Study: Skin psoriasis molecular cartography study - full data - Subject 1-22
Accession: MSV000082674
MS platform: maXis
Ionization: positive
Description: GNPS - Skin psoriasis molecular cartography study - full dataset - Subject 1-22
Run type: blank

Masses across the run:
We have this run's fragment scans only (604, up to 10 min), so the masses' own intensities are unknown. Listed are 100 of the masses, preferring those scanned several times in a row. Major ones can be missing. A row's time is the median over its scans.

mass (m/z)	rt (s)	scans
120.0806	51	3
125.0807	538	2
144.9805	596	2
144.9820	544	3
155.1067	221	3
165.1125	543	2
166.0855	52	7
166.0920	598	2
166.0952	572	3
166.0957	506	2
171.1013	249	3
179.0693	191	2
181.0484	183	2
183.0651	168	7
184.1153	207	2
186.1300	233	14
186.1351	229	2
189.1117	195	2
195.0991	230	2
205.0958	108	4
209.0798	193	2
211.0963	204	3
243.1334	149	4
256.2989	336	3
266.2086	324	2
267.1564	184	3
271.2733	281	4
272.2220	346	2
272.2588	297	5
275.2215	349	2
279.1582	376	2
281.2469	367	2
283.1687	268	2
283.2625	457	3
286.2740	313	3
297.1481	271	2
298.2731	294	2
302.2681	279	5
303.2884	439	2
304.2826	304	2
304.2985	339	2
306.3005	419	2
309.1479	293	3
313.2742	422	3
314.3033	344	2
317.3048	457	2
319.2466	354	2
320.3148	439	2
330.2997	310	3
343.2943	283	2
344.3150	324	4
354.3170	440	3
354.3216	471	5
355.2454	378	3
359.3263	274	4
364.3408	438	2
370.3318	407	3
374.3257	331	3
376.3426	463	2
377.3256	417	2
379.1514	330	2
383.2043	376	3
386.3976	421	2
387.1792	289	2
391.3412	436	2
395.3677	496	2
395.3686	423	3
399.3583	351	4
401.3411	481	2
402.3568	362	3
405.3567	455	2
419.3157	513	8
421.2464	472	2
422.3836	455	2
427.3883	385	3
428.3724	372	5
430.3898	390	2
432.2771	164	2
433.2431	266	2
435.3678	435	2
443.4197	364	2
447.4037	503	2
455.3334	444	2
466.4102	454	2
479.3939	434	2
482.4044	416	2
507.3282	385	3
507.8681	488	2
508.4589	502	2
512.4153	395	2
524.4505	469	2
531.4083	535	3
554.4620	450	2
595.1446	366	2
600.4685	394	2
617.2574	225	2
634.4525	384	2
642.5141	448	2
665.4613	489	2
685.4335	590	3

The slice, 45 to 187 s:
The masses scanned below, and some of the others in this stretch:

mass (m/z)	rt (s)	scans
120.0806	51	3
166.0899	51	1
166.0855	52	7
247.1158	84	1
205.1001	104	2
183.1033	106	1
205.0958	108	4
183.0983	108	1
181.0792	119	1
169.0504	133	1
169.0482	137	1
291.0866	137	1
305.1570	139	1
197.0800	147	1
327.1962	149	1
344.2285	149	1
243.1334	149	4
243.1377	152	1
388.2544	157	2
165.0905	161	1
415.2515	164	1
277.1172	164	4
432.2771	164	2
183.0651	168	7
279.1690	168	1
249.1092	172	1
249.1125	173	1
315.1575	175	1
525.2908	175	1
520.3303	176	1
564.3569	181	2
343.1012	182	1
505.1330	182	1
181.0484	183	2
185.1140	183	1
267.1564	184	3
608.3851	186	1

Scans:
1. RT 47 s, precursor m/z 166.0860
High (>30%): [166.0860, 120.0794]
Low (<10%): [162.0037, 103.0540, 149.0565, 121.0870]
Best ion formula, uncertain: C9H12NO2+. A better scan would help confirm this.

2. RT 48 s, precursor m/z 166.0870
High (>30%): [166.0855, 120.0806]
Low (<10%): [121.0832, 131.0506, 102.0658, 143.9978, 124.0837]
Best ion formula, uncertain: C9H12NO2+. A better scan would help confirm this. Confidence 0.58.
Assigned peaks: 166.0855 C9H12NO2+ (precursor); 120.0806 C8H10N+ (loss of CH2O2)
Candidates, with the chance of each: Cinnamic acid, O=C(O)C=Cc1ccccc1 as [M+NH4]+, p=0.28; Phenylalanine, NC(Cc1ccccc1)C(=O)O as [M+H]+, p=0.04; not listed, p=0.68

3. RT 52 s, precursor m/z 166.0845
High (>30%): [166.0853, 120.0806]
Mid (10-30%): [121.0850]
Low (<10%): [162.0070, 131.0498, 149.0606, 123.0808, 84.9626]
Composition C9H12NO2+; not identified further. Confidence 0.92.
Assigned peaks: 166.0853 C9H12NO2+ (precursor); 131.0498 C9H7O+ (loss of H2O + NH3); 120.0806 C8H10N+ (loss of CH2O2)

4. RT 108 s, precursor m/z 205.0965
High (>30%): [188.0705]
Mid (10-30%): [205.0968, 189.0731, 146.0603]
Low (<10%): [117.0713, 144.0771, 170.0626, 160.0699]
Likely Tryptophan, NC(Cc1c[nH]c2ccccc12)C(=O)O (C11H12N2O2, [M+H]+). Confidence 0.72. Likely class: Indoles and derivatives. A better scan would help confirm this.
Assigned peaks: 205.0968 C11H13N2O2+ (precursor); 188.0705 C11H10NO2+ (loss of NH3); 146.0603 C9H8NO+ (loss of C2H5NO)
Candidates for C11H12N2O2 [M+H]+, with the chance of each: Tryptophan, NC(Cc1c[nH]c2ccccc12)C(=O)O, p=0.72; not listed, p=0.28

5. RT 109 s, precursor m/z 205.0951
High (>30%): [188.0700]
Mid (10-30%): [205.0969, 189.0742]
Likely Tryptophan, NC(Cc1c[nH]c2ccccc12)C(=O)O (C11H12N2O2, [M+H]+). Confidence 0.78. Likely class: Indoles and derivatives.
Assigned peaks: 205.0969 C11H13N2O2+ (precursor); 188.0700 C11H10NO2+ (loss of NH3)
Candidates for C11H12N2O2 [M+H]+, with the chance of each: Tryptophan, NC(Cc1c[nH]c2ccccc12)C(=O)O, p=0.78; not listed, p=0.22

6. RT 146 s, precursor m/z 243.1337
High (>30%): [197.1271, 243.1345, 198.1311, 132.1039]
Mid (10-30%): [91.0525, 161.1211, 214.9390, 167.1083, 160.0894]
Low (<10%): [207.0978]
Composition C11H19N2O4+; not identified further. A better scan would help confirm this.

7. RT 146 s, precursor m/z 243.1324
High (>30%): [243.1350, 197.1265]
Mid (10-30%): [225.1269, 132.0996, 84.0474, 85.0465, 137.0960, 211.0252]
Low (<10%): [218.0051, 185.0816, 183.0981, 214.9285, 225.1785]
C11H19N2O4+; most likely C11H18N2O4 as [M+H]+. No structure assigned.

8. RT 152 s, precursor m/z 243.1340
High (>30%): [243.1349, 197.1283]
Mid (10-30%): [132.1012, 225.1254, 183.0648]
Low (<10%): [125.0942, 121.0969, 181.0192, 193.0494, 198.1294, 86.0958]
Tentatively Pyroglutamylleucine, CC(C)CC(NC(=O)C1CCC(=O)N1)C(=O)O or a related isomer (C11H18N2O4, [M+H]+). Confidence 0.51. Likely class: Carboxylic acids and derivatives.
Assigned peaks: 243.1349 C11H19N2O4+ (precursor); 197.1283 C10H17N2O2+ (loss of CH2O2); 183.0648 C9H11O4+ (loss of C2H8N2); 132.1012 C6H14NO2+; 121.0969 C4H13N2O2+; 86.0958 C5H12N+
Candidates for C11H18N2O4 [M+H]+, with the chance of each: Pyroglutamylleucine, CC(C)CC(NC(=O)C1CCC(=O)N1)C(=O)O, p=0.43; PyroglutamylIsoleucine, CCC(C)C(NC(=O)C1CCC(=O)N1)C(=O)O, p=0.09; not listed, p=0.48

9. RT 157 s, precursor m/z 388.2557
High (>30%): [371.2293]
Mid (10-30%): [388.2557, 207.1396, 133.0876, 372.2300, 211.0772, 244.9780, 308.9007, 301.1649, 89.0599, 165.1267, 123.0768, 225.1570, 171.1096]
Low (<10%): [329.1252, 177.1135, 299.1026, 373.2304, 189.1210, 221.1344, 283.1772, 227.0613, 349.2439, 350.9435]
Likely CCOC(=O)N1CCCC(N2CCC(C(=O)NC3(C)CCC3)CC2)CC1 (C20H35N3O3, [M+Na]+). Confidence 0.77.
Assigned peaks: 388.2557 C20H35N3NaO3+ (precursor); 371.2293 C20H32N2NaO3+ (loss of NH3); 349.2439 C18H34N2NaO3+ (loss of C2HN); 301.1649 C16H24NNaO3+•; 283.1772 C16H24N2NaO+; 225.1570 C10H22N2NaO2+; 171.1096 C6H16N2NaO2+; 165.1267 C11H17O+
Candidates for C20H35N3O3 [M+Na]+, with the chance of each: CCOC(=O)N1CCCC(N2CCC(C(=O)NC3(C)CCC3)CC2)CC1, p=0.77; not listed, p=0.23

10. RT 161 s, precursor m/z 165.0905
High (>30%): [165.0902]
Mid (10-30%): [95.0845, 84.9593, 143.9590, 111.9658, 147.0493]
Best ion formula, uncertain: C10H13O2+.

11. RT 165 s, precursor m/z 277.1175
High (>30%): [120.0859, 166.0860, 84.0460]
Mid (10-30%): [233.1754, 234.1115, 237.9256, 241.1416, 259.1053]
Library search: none. Formula: undetermined. Mass differences fit HCl to 241.1416, HNCO to 234.1115.

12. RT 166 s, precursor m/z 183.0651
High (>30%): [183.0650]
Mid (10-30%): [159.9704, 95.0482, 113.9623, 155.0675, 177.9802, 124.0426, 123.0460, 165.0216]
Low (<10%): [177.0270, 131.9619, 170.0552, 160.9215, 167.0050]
Composition C9H11O4+; not identified further.

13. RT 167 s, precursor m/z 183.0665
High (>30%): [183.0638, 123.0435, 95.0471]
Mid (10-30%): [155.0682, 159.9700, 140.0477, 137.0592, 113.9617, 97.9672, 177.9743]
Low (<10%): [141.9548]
Composition C9H11O4+; not identified further. A better scan would help confirm this.

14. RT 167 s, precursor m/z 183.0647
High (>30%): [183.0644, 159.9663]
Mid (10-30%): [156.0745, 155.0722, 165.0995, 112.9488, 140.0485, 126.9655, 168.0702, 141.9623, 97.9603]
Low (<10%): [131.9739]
Composition C9H11O4+; not identified further. A better scan would help confirm this.

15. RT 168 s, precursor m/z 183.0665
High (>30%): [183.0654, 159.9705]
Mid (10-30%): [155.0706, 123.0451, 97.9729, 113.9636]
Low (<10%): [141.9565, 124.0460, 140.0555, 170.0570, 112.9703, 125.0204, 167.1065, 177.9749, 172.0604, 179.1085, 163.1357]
Composition C9H11O4+; not identified further. A better scan would help confirm this.

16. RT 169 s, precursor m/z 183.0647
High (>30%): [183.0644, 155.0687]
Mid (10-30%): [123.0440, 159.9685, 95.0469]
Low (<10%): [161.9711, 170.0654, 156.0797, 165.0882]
Composition C9H11O4+; not identified further. A better scan would help confirm this.

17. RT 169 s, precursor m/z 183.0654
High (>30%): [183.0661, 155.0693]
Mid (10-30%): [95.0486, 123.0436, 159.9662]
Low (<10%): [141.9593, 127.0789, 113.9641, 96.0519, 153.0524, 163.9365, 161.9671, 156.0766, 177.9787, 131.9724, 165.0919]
Tentatively Syringaldehyde, COc1cc(C=O)cc(OC)c1O (C9H10O4, [M+H]+). A better scan would help confirm this. Confidence 0.55.
Assigned peaks: 183.0661 C9H11O4+ (precursor); 155.0693 C8H11O3+ (loss of CO); 123.0436 C7H7O2+ (loss of C2H4O2); 95.0486 C6H7O+ (loss of C3H4O3)
Candidates for C9H10O4 [M+H]+, with the chance of each: Syringaldehyde, COc1cc(C=O)cc(OC)c1O, p=0.55; not listed, p=0.45

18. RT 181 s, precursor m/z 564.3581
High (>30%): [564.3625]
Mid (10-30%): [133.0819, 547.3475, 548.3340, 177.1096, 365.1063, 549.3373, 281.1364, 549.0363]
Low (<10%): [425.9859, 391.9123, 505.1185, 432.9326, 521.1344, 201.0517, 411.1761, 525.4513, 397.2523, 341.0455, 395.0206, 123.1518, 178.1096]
Composition C24H54NO13+; not identified further. A better scan would help confirm this.

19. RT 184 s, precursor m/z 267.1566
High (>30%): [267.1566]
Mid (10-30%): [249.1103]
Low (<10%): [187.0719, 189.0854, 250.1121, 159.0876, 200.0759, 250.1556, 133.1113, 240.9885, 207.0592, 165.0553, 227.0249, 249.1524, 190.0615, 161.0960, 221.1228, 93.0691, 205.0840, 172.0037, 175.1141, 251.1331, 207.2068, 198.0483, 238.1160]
Best ion formula, uncertain: C15H23O4+. A better scan would help confirm this.

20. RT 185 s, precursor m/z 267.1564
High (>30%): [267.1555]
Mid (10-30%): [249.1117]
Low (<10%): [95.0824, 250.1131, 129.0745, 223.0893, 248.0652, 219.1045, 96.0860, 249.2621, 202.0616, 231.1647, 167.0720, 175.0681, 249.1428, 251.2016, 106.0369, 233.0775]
Best ion formula, uncertain: C13H24NaO4+. A better scan would help confirm this.

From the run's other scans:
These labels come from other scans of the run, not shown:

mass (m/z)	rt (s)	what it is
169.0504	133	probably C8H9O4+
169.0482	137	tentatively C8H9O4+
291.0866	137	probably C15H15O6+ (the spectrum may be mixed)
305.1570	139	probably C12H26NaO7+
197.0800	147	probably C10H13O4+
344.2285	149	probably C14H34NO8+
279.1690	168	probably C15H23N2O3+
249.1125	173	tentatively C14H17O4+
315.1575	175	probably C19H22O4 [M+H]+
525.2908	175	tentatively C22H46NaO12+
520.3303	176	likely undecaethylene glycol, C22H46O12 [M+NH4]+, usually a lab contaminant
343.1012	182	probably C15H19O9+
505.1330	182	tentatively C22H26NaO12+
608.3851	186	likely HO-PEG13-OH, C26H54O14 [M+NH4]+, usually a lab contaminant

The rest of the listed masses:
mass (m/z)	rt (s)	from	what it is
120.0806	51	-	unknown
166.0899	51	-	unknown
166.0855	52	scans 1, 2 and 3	tentatively C9H12NO2+
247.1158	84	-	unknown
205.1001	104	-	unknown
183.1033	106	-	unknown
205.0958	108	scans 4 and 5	likely Tryptophan, C11H12N2O2 [M+H]+
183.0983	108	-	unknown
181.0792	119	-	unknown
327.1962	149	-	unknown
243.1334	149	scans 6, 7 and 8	tentatively Pyroglutamylleucine or an isomer, C11H18N2O4 [M+H]+
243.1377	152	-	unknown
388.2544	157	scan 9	likely CCOC(=O)N1CCCC(N2CCC(C(=O)NC3(C)CCC3)CC2)CC1, C20H35N3O3 [M+Na]+
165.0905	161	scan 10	tentatively C10H13O2+
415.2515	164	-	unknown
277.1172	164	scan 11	unknown
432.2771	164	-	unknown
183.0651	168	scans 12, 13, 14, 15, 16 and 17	tentatively Syringaldehyde, C9H10O4 [M+H]+
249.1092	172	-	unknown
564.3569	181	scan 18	probably C24H54NO13+
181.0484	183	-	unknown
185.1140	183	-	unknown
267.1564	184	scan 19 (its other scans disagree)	tentatively C15H23O4+